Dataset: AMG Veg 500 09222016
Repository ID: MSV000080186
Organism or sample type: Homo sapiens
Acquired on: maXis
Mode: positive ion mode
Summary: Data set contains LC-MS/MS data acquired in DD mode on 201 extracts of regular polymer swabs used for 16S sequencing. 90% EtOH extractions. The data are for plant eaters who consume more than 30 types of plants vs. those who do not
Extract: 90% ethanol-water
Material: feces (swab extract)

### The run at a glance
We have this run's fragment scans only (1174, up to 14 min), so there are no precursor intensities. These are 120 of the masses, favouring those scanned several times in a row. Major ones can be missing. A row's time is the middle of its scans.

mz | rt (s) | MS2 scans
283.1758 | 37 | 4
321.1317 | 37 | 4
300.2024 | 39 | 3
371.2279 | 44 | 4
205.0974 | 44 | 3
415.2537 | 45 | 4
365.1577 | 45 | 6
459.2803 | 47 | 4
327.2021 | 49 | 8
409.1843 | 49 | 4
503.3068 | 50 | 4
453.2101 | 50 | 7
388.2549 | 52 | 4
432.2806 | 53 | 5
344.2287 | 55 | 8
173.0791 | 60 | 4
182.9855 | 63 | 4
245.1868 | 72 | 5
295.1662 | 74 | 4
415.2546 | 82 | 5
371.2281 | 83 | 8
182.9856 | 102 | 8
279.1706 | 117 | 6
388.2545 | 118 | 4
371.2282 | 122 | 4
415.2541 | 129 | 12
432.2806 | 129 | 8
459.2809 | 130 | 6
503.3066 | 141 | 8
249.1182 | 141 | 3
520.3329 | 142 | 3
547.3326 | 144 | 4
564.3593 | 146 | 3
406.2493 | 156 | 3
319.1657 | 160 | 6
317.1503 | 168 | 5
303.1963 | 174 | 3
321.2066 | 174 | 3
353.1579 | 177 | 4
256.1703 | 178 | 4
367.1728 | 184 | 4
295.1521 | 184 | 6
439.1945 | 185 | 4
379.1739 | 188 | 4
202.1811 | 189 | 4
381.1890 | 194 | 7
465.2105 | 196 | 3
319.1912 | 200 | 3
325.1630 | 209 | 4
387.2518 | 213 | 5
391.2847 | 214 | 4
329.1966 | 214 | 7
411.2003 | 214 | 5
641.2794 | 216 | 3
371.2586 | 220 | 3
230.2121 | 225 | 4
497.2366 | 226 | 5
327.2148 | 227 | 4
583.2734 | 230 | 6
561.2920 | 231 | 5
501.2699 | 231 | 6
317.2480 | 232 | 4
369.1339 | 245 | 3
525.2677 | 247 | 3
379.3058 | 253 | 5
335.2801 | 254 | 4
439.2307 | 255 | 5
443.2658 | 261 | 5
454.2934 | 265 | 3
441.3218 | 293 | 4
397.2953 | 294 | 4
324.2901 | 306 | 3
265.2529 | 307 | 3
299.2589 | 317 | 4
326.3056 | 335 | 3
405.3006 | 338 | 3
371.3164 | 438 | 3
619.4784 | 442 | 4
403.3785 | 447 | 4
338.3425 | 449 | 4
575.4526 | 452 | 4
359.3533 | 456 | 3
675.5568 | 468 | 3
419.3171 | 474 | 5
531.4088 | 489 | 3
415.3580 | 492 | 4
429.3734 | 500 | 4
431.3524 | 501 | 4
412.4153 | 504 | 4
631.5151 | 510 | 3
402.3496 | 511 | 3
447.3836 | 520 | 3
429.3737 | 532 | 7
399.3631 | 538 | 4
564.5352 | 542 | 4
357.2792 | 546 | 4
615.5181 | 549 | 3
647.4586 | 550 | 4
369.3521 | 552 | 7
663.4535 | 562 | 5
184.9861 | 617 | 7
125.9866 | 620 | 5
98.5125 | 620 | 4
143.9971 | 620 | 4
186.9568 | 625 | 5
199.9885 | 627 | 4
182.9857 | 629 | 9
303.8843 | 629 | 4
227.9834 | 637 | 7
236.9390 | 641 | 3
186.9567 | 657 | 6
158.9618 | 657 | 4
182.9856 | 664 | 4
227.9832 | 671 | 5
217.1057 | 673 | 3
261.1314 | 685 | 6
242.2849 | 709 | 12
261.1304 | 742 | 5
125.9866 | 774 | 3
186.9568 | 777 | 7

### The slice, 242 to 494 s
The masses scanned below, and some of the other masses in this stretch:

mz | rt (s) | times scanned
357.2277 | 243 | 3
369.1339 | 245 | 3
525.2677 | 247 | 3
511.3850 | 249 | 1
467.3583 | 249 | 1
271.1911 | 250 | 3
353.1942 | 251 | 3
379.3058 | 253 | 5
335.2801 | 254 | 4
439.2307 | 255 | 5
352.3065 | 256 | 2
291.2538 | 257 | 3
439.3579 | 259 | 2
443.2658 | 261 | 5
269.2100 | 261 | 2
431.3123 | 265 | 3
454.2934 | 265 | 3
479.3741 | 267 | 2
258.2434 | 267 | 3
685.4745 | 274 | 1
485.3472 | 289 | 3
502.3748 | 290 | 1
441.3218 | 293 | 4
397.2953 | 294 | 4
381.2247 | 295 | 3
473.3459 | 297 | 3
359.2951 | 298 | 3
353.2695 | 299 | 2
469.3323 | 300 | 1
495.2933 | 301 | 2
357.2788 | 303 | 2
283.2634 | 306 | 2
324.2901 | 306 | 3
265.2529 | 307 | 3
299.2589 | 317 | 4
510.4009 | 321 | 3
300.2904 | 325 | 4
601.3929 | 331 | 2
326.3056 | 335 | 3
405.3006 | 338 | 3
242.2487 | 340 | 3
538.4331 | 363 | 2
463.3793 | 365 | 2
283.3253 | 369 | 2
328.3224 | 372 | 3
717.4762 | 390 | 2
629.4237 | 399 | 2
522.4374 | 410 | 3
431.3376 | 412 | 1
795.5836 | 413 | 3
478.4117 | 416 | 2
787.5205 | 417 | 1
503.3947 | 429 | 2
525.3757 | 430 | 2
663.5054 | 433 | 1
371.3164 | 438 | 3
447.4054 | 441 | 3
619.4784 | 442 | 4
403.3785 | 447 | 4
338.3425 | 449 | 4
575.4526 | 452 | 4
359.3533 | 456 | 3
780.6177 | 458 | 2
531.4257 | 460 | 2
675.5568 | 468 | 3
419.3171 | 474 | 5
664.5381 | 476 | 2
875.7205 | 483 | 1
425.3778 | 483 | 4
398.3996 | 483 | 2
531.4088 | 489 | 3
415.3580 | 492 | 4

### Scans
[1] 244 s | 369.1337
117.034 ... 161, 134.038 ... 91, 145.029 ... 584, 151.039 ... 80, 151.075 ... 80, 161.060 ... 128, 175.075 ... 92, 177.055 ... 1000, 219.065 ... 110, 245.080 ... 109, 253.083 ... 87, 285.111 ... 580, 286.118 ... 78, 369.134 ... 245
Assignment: C21H20O6, seen as [M+H]+. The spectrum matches curcumin, COc1cc(C=CC(=O)CC(=O)C=Cc2ccc(O)c(OC)c2)ccc1O (MSI level 2). The spectrum does not separate it from COc1cc(C=CC(=O)C=C(O)C=Cc2ccc(O)c(OC)c2)ccc1O. Belongs to Diarylheptanoids.
Fragment ions:
  m/z 117.034 C8H5O+
  m/z 145.029 C9H5O2+
  m/z 151.039 C8H7O3+
  m/z 151.075 C9H11O2+
  m/z 161.060 C10H9O2+
  m/z 175.075 C11H11O2+
  m/z 177.055 C10H9O3+
  m/z 219.065 C12H11O4+
  m/z 245.080 C14H13O4+
  m/z 285.111 C17H17O4+ (loss of C4H4O2)
  m/z 369.134 C21H21O6+ (precursor)

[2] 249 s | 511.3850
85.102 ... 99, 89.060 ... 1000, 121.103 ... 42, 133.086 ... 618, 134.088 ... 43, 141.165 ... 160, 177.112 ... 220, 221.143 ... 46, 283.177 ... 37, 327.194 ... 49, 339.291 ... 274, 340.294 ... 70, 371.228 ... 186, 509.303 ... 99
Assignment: Ion C26H55O9+, likely [M+H]+ of C26H54O9; structure open. Class: Organooxygen compounds.
Fragment ions:
  m/z 85.102 C6H13+
  m/z 89.060 C4H9O2+
  m/z 133.086 C6H13O3+
  m/z 141.165 C10H21+
  m/z 177.112 C8H17O4+
  m/z 371.228 C16H35O9+

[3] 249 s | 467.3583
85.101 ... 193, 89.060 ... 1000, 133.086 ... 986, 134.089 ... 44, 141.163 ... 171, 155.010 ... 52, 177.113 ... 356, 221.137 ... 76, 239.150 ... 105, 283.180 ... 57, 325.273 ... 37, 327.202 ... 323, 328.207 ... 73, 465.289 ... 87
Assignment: Ion C24H51O8+, likely [M+H]+ of C24H50O8; structure open. Class: Organooxygen compounds.
Candidates for C24H50O8 [M+H]+, with the chance of each:
  CCCCCCCCCCOCCOCCOCCOCCOCCOCCOCCO, p=0.47
  none of these, p=0.53
Fragment ions:
  m/z 85.101 C6H13+
  m/z 89.060 C4H9O2+
  m/z 133.086 C6H13O3+
  m/z 177.113 C8H17O4+
  m/z 327.202 C14H31O8+

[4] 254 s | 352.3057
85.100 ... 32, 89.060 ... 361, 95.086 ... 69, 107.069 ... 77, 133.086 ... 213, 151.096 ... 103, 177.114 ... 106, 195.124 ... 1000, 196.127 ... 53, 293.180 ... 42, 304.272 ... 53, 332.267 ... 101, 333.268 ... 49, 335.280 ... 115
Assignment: Ion C18H42NO5+, likely [M+NH4]+ of C18H38O5; structure open. Class: Organooxygen compounds.
Candidates for C18H38O5 [M+NH4]+, with the chance of each:
  2-[2-[2-(2-decoxyethoxy)ethoxy]ethoxy]ethanol, CCCCCCCCCCOCCOCCOCCOCCO, p=0.49
  2-[2-[2-[2-(2-methylnonoxy)ethoxy]ethoxy]ethoxy]ethanol, CCCCCCCC(C)COCCOCCOCCOCCO, p=0.06
  2-[2-[2-[2-(8-methylnonoxy)ethoxy]ethoxy]ethoxy]ethanol, CC(C)CCCCCCCOCCOCCOCCOCCO, p=0.06
  2-[2-[2-[2-(2-propylheptoxy)ethoxy]ethoxy]ethoxy]ethanol, CCCCCC(CCC)COCCOCCOCCOCCO, p=0.04
  none of these, p=0.35
Fragment ions:
  m/z 95.086 C7H11+
  m/z 151.096 C6H15O4+
  m/z 195.124 C8H19O5+
  m/z 335.280 C18H39O5+ (loss of NH3)

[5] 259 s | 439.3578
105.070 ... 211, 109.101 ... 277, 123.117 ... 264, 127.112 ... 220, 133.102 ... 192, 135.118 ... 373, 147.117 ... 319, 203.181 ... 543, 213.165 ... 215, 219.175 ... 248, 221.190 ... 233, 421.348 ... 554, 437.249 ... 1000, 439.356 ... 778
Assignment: The ion is C30H47O2+. Class: Prenol lipids.
Fragment ions:
  m/z 105.070 C8H9+
  m/z 109.101 C8H13+
  m/z 123.117 C9H15+
  m/z 127.112 C8H15O+
  m/z 133.102 C10H13+
  m/z 135.118 C10H15+
  m/z 147.117 C11H15+
  m/z 213.165 C16H21+
  m/z 219.175 C15H23O+
  m/z 221.190 C15H25O+
  m/z 421.348 C30H45O+ (loss of H2O)
  m/z 439.356 C30H47O2+ (precursor)

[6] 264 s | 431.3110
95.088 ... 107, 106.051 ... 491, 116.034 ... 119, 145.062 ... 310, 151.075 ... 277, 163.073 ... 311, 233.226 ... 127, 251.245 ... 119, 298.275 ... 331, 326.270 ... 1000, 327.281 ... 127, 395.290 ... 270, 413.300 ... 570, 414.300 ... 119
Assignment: Ion C22H43N2O6+, likely [M+H]+ of C22H42N2O6; structure open. Class: Carboxylic acids and derivatives.
Candidates for C22H42N2O6 [M+H]+, with the chance of each:
  N-3-hydroxy-13-methyl-hexadecanoyl glycyl-serine, CC(C)CCCCCCCCCCCC(O)CC(=O)NCC(=O)NC(CO)C(=O)O, p=0.46
  CCCCCCCCCCCCCCC(O)CC(=O)NCC(=O)NC(CO)C(=O)O (in silico), p=0.04
  none of these, p=0.50
Fragment ions:
  m/z 106.051 C3H8NO3+
  m/z 116.034 C4H6NO3+
  m/z 151.075 C9H11O2+
  m/z 233.226 C17H29+
  m/z 298.275 C18H36NO2+
  m/z 326.270 C19H36NO3+
  m/z 395.290 C22H39N2O4+ (loss of 2 H2O)
  m/z 413.300 C22H41N2O5+ (loss of H2O)

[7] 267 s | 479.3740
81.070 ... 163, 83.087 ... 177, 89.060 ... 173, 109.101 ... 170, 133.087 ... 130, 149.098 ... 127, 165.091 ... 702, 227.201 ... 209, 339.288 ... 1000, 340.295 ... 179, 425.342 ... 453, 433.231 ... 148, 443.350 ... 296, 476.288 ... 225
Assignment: [M+H]+ of C29H50O5; a weak lead is Cc1c(C)c2c(c(C)c1O)CCC(C)(CCCC(C)CCCC(C)(O)CCC(O)C(C)(C)O)O2 or something close to it. Class: Prenol lipids.
Candidates for C29H50O5 [M+H]+, with the chance of each:
  Cc1c(C)c2c(c(C)c1O)CCC(C)(CCCC(C)CCCC(C)(O)CCC(O)C(C)(C)O)O2, p=0.31
  Cc1c(C)c2c(c(C)c1O)CCC(C)(CCCC(CO)CCCC(CO)CCCC(C)CO)O2, p=0.08
  CCC(O)C(O)CCC(C)(O)CCCC(C)CCCC1(C)CCc2c(C)c(O)c(C)c(C)c2O1, p=0.04
  none of these, p=0.57
Fragment ions:
  m/z 81.070 C6H9+
  m/z 109.101 C8H13+
  m/z 165.091 C10H13O2+
  m/z 227.201 C14H27O2+
  m/z 339.288 C21H39O3+
  m/z 425.342 C29H45O2+ (loss of 3 H2O)

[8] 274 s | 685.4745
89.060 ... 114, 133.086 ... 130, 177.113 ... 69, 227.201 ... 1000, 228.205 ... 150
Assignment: Likely CCCCCCCCCCCC(=O)OCCOCCOCCOCCOCCOCCOCCOCCOCCOCCOCCO or a close isomer (C34H68O13, [M+H]+). Class: Fatty Acyls.
Fragment ions:
  m/z 89.060 C4H9O2+
  m/z 133.086 C6H13O3+
  m/z 177.113 C8H17O4+
  m/z 227.201 C14H27O2+

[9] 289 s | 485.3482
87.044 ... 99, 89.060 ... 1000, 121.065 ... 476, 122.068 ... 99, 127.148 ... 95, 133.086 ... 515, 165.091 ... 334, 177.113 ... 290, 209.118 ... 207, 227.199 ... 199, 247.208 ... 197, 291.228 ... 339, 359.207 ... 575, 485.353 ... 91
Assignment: [M+H]+ of C27H48O7; a weak lead is CCCCCCCCCc1ccc(OCCOCCOCCOCCOCCOCCO)cc1 or something close to it. Class: Benzene and substituted derivatives.
Candidates for C27H48O7 [M+H]+, with the chance of each:
  CCCCCCCCCc1ccc(OCCOCCOCCOCCOCCOCCO)cc1, p=0.12
  CCCCCCC(C)(C)c1ccc(OCCOCCOCCOCCOCCOCCO)cc1, p=0.12
  none of these, p=0.76
Fragment ions:
  m/z 87.044 C4H7O2+
  m/z 121.065 C8H9O+
  m/z 127.148 C9H19+
  m/z 165.091 C10H13O2+
  m/z 209.118 C12H17O3+
  m/z 359.207 C18H31O7+
  m/z 485.353 C27H49O7+ (precursor)

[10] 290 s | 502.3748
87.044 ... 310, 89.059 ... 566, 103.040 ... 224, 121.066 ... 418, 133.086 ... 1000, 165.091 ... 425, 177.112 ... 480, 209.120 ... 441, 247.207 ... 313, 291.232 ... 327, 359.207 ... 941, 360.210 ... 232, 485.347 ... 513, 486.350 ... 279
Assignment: Elutes with scan 9, and together they fit one molecule, C27H48O7, as [M+H]+ there and [M+NH4]+ here. That would make the ion C27H52NO7+.
Fragment ions:
  m/z 87.044 C4H7O2+
  m/z 103.040 C4H7O3+
  m/z 165.091 C10H13O2+
  m/z 209.120 C15H15N+•
  m/z 359.207 C18H31O7+
  m/z 485.347 C27H49O7+ (loss of NH3)

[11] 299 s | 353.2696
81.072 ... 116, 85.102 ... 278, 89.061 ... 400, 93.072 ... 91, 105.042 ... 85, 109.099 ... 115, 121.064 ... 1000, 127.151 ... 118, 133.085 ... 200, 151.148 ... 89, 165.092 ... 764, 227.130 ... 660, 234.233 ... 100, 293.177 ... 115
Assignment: Best ion formula, uncertain: C21H37O4+. A better scan would help confirm this.
Fragment ions:
  m/z 121.064 C8H9O+
  m/z 151.148 C11H19+
  m/z 165.092 C10H13O2+

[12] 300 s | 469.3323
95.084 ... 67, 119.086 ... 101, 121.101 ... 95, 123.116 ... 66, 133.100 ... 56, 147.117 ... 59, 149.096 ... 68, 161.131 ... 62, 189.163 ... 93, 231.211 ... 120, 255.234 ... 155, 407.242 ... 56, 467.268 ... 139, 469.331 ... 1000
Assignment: The ion is C30H45O4+.

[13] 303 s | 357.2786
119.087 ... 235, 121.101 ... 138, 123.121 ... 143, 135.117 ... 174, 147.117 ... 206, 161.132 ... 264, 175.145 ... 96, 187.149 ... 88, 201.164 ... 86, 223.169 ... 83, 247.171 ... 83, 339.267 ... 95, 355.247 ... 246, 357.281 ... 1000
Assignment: The ion is C24H37O2+.
Fragment ions:
  m/z 119.087 C9H11+
  m/z 121.101 C9H13+
  m/z 135.117 C10H15+
  m/z 147.117 C11H15+
  m/z 161.132 C12H17+
  m/z 187.149 C14H19+
  m/z 201.164 C15H21+
  m/z 223.169 C14H23O2+
  m/z 339.267 C24H35O+ (loss of H2O)
  m/z 357.281 C24H37O2+ (precursor)

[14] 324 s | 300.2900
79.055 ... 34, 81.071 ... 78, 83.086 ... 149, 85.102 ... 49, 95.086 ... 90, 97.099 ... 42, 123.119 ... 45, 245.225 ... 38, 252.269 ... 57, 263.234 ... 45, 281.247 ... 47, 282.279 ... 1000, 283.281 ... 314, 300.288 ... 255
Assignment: The ion is C18H38NO2+.
Fragment ions:
  m/z 81.071 C6H9+
  m/z 83.086 C6H11+
  m/z 85.102 C6H13+
  m/z 95.086 C7H11+
  m/z 252.269 C17H34N+ (loss of CH4O2)
  m/z 282.279 C18H36NO+ (loss of H2O)
  m/z 300.288 C18H38NO2+ (precursor)

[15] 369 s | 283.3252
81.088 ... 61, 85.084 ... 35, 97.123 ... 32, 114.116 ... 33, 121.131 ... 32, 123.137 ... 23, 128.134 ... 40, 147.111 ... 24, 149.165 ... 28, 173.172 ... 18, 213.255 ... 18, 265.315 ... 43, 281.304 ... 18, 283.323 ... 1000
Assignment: Losses from the precursor: H2O to 265.315.

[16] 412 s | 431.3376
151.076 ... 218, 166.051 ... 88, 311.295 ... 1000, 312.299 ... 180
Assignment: [M+H]+ of C24H46O6; a weak lead is Sorbitan stearate, CCCCCCCCCCCCCCCCCC(=O)OCC(O)C1OCC(O)C1O or something close to it.
Fragment ions:
  m/z 151.076 C9H11O2+
  m/z 311.295 C20H39O2+

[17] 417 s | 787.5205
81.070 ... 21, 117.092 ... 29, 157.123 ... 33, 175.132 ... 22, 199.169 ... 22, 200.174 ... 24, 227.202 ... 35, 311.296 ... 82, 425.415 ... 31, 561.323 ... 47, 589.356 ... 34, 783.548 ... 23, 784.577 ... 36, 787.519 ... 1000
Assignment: Low-mass fragments fit 157.123 C9H17O2+, 117.092 C6H13O2+, 81.070 C6H9+.

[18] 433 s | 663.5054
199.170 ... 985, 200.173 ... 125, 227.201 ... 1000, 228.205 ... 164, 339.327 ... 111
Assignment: The ion is C36H71O10+. Another ion of the same compound would help confirm this.
Fragment ions:
  m/z 199.170 C12H23O2+
  m/z 227.201 C14H27O2+
  m/z 339.327 C22H43O2+

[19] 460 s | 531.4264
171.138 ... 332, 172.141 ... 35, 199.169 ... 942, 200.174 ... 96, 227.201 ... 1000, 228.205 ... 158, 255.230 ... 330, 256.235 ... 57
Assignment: Best ion formula, uncertain: C30H59O7+.
Candidates for C30H58O7 [M+H]+, with the chance of each:
  CCCCCCCCCCCC(=O)OCCOCCOCCOCCOC(=O)CCCCCCCCC, p=0.48
  none of these, p=0.52
Fragment ions:
  m/z 171.138 C10H19O2+
  m/z 199.169 C12H23O2+
  m/z 227.201 C14H27O2+

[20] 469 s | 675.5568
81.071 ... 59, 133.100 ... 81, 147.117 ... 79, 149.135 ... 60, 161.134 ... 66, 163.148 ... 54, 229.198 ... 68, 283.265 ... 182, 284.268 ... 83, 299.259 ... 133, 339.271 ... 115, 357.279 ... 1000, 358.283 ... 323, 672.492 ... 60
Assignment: Best ion formula, uncertain: C42H75O6+. A better scan would help confirm this.
Fragment ions:
  m/z 147.117 C11H15+
  m/z 163.148 C12H19+
  m/z 283.265 C18H35O2+
  m/z 299.259 C18H35O3+
  m/z 357.279 C24H37O2+

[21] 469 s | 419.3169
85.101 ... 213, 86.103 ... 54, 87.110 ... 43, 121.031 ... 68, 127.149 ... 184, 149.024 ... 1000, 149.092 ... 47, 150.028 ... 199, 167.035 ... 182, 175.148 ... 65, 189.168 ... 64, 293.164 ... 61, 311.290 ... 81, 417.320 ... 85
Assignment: Best ion formula, uncertain: C26H43O4+. Class: Benzene and substituted derivatives.
Candidates for C26H42O4 [M+H]+, with the chance of each:
  Diisononyl phthalate, CC(C)CCCCCCOC(=O)c1ccccc1C(=O)OCCCCCCC(C)C, p=0.18
  none of these, p=0.82
Fragment ions:
  m/z 85.101 C6H13+
  m/z 127.149 C9H19+
  m/z 149.024 C8H5O3+
  m/z 167.035 C8H7O4+
  m/z 175.148 C13H19+

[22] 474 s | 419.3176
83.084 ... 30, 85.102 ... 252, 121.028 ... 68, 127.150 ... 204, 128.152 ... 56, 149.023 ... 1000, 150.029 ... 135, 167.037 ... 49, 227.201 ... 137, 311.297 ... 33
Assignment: Ion C26H43O4+, likely [M+H]+ of C26H42O4; structure open. Class: Benzene and substituted derivatives. A better scan would help confirm this.
Candidates for C26H42O4 [M+H]+, with the chance of each:
  Diisononyl phthalate, CC(C)CCCCCCOC(=O)c1ccccc1C(=O)OCCCCCCC(C)C, p=0.29
  Octyl decyl phthalate, CCCCCCCCCCOC(=O)c1ccccc1C(=O)OCCCCCCCC, p=0.05
  Dinonyl phthalate, CCCCCCCCCOC(=O)c1ccccc1C(=O)OCCCCCCCCC, p=0.04
  2-(15-methylheptadecoxycarbonyl)benzoic acid, CCC(C)CCCCCCCCCCCCCCOC(=O)c1ccccc1C(=O)O, p=0.03
  CCCCCCCCCCCCOC(=O)c1ccccc1C(=O)OC(C)C(C)(C)C, p=0.03
  none of these, p=0.56
Fragment ions:
  m/z 85.102 C6H13+
  m/z 121.028 C7H5O2+
  m/z 149.023 C8H5O3+
  m/z 227.201 C14H27O2+

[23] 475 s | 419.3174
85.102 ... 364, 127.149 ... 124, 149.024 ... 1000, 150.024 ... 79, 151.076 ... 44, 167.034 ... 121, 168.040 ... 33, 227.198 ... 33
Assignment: Ion C26H43O4+, likely [M+H]+ of C26H42O4; structure open. Class: Benzene and substituted derivatives. A better scan would help confirm this.
Fragment ions:
  m/z 85.102 C6H13+
  m/z 127.149 C9H19+
  m/z 149.024 C8H5O3+
  m/z 151.076 C9H11O2+
  m/z 167.034 C8H7O4+

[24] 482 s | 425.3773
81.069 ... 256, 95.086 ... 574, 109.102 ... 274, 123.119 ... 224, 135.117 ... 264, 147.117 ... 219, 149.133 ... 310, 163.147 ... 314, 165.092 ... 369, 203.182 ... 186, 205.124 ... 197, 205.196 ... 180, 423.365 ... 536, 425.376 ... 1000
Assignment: The ion is C30H49O+. A better scan would help confirm this.

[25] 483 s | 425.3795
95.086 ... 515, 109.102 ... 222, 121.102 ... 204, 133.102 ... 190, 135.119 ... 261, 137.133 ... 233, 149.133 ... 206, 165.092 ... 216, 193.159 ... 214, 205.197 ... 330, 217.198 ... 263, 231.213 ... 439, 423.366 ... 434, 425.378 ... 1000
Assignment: The ion is C30H49O+. A better scan would help confirm this.

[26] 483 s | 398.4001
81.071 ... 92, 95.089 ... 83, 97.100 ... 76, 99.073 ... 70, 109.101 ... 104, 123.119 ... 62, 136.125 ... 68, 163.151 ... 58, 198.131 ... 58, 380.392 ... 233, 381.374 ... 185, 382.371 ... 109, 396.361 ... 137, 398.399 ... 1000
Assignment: Best ion formula, uncertain: C25H52NO2+.

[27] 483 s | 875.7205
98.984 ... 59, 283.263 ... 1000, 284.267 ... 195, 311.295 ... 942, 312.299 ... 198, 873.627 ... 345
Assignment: [M+H]+ of C50H98O11; a weak lead is CCCCCCCCCCCCCCCCCC(=O)OCCOCCOCCOCCOCCOCCOCCOCCOC(=O)CCCCCCCCCCCCCCC or something close to it.
Candidates for C50H98O11 [M+H]+, with the chance of each:
  CCCCCCCCCCCCCCCCCC(=O)OCCOCCOCCOCCOCCOCCOCCOCCOC(=O)CCCCCCCCCCCCCCC, p=0.39
  none of these, p=0.61
Fragment ions:
  m/z 283.263 C18H35O2+
  m/z 311.295 C20H39O2+

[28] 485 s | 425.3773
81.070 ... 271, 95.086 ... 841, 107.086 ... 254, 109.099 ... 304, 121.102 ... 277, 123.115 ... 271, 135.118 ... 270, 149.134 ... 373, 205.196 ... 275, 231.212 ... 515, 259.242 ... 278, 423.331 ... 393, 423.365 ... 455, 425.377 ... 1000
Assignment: The ion is C30H49O+. A better scan would help confirm this.

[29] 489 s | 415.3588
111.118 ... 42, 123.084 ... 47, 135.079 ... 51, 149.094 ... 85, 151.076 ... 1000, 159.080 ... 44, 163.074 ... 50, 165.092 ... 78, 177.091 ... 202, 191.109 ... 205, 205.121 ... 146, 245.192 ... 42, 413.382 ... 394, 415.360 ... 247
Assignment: Best ion formula, uncertain: C28H47O2+. A better scan would help confirm this.
Candidates for C28H46O2 [M+H]+, with the chance of each:
  CC(C)=CCCC(C)CCCC(C)CCCC1(C)CCc2cc(O)c(C)c(C)c2O1, p=0.10
  CC(=CCCC1(C)CCc2cc(O)c(C)c(C)c2O1)CCCC(C)CCCC(C)C, p=0.10
  CC(=CCCC(C)CCCC1(C)CCc2cc(O)c(C)c(C)c2O1)CCCC(C)C, p=0.08
  CC(=CCCC(C)CCCC1(C)CCc2c(C)c(O)cc(C)c2O1)CCCC(C)C, p=0.07
  CC(=CCCC1(C)CCc2c(C)c(O)cc(C)c2O1)CCCC(C)CCCC(C)C, p=0.07
  none of these, p=0.58
Fragment ions:
  m/z 111.118 C8H15+
  m/z 151.076 C9H11O2+
  m/z 159.080 C11H11O+
  m/z 177.091 C11H13O2+
  m/z 415.360 C28H47O2+ (precursor)

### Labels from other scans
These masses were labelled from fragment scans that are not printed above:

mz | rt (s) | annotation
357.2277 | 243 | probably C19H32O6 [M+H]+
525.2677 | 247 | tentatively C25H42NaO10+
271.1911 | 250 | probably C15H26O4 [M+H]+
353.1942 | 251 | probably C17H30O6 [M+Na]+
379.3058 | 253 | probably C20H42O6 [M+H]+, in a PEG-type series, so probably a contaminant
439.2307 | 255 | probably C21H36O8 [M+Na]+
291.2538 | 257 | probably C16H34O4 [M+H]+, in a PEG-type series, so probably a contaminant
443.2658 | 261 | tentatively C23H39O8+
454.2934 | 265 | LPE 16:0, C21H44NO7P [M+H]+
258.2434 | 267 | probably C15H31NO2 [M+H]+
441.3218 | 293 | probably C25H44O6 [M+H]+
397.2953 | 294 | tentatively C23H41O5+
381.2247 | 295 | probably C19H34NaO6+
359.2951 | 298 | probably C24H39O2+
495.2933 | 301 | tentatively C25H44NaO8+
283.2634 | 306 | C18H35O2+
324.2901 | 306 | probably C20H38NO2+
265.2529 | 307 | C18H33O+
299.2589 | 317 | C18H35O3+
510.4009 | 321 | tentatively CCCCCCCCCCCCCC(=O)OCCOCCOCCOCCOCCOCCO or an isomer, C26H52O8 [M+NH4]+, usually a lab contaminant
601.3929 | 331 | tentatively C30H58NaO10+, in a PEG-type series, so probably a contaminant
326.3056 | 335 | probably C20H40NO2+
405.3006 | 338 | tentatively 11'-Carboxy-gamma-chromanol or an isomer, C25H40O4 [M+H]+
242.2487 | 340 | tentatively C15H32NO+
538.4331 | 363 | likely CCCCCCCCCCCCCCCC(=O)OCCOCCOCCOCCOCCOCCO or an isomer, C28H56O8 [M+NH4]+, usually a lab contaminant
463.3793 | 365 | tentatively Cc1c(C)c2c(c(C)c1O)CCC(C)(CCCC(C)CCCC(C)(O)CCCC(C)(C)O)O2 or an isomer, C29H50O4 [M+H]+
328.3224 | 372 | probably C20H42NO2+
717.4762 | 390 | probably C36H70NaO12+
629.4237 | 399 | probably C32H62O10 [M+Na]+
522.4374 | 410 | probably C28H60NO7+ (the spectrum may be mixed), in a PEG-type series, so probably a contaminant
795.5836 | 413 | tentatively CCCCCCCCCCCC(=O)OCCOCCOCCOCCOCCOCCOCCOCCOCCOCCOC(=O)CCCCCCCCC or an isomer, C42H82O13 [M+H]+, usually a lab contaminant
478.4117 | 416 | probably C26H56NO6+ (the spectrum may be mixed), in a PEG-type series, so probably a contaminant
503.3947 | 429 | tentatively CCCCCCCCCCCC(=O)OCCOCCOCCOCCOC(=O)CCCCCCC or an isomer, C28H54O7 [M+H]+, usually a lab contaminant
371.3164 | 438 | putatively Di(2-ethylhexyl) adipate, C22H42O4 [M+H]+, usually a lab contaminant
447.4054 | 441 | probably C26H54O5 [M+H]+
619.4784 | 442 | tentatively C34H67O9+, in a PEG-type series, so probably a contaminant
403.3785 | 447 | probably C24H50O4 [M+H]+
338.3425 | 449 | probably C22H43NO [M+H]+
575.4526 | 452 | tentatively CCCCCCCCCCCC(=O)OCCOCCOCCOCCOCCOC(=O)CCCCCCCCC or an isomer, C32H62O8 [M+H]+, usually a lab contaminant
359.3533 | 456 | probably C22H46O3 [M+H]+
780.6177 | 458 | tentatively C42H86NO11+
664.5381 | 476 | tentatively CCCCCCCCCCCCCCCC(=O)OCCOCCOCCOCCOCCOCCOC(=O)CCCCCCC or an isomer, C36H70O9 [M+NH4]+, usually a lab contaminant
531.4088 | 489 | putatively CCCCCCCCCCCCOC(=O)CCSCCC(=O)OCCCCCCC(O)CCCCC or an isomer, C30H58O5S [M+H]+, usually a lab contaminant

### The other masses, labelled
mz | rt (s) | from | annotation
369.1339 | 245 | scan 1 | putatively curcumin or an isomer, C21H20O6 [M+H]+
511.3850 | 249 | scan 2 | probably C26H54O9 [M+H]+, in a PEG-type series, so probably a contaminant
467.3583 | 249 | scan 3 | probably C24H50O8 [M+H]+, in a PEG-type series, so probably a contaminant
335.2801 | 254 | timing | probably [M+H]+ of the molecule that gives 352.3065 (C18H38O5)
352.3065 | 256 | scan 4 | probably C18H38O5 [M+NH4]+
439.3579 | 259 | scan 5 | C30H47O2+
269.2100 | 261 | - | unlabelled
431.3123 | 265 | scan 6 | probably C22H42N2O6 [M+H]+
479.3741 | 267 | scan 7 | tentatively Cc1c(C)c2c(c(C)c1O)CCC(C)(CCCC(C)CCCC(C)(O)CCC(O)C(C)(C)O)O2 or an isomer, C29H50O5 [M+H]+
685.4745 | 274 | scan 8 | likely CCCCCCCCCCCC(=O)OCCOCCOCCOCCOCCOCCOCCOCCOCCOCCOCCO or an isomer, C34H68O13 [M+H]+, usually a lab contaminant
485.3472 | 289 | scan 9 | tentatively CCCCCCCCCc1ccc(OCCOCCOCCOCCOCCOCCO)cc1 or an isomer, C27H48O7 [M+H]+, usually a lab contaminant
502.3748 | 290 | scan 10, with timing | probably [M+NH4]+ of the molecule that gives 485.3472 (tentatively CCCCCCCCCc1ccc(OCCOCCOCCOCCOCCOCCO)cc1 or an isomer), usually a lab contaminant
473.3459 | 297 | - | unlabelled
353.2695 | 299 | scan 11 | tentatively C21H37O4+
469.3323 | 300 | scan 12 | probably C30H45O4+
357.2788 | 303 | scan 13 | C24H37O2+
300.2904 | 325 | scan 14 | C18H38NO2+
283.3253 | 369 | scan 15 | unlabelled
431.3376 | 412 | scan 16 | tentatively Sorbitan stearate or an isomer, C24H46O6 [M+H]+, usually a lab contaminant
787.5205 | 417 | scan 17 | unlabelled
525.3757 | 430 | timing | probably [M+Na]+ of the molecule that gives 503.3947 (tentatively CCCCCCCCCCCC(=O)OCCOCCOCCOCCOC(=O)CCCCCCC or an isomer), usually a lab contaminant
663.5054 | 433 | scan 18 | probably C36H71O10+, in a PEG-type series, so probably a contaminant
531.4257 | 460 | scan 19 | tentatively C30H59O7+, in a PEG-type series, so probably a contaminant
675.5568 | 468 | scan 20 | tentatively C42H75O6+
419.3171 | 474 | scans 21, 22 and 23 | probably C26H42O4 [M+H]+
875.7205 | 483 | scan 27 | tentatively CCCCCCCCCCCCCCCCCC(=O)OCCOCCOCCOCCOCCOCCOCCOCCOC(=O)CCCCCCCCCCCCCCC or an isomer, C50H98O11 [M+H]+, usually a lab contaminant
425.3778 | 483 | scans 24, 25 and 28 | probably C30H49O+
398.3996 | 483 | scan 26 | tentatively C25H52NO2+
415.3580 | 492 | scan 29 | tentatively C28H47O2+

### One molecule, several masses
- At 256 s, 2 masses probably come from one molecule, C18H38O5: 352.3065 [M+NH4]+ and 335.2801 [M+H]+.
- At 289 s, 2 masses probably come from one molecule, tentatively CCCCCCCCCc1ccc(OCCOCCOCCOCCOCCOCCO)cc1 or an isomer (C27H48O7), usually a lab contaminant: 485.3472 [M+H]+ and 502.3748 [M+NH4]+.
- At 429 s, 2 masses probably come from one molecule, tentatively CCCCCCCCCCCC(=O)OCCOCCOCCOCCOC(=O)CCCCCCC or an isomer (C28H54O7), usually a lab contaminant: 503.3947 [M+H]+ and 525.3757 [M+Na]+.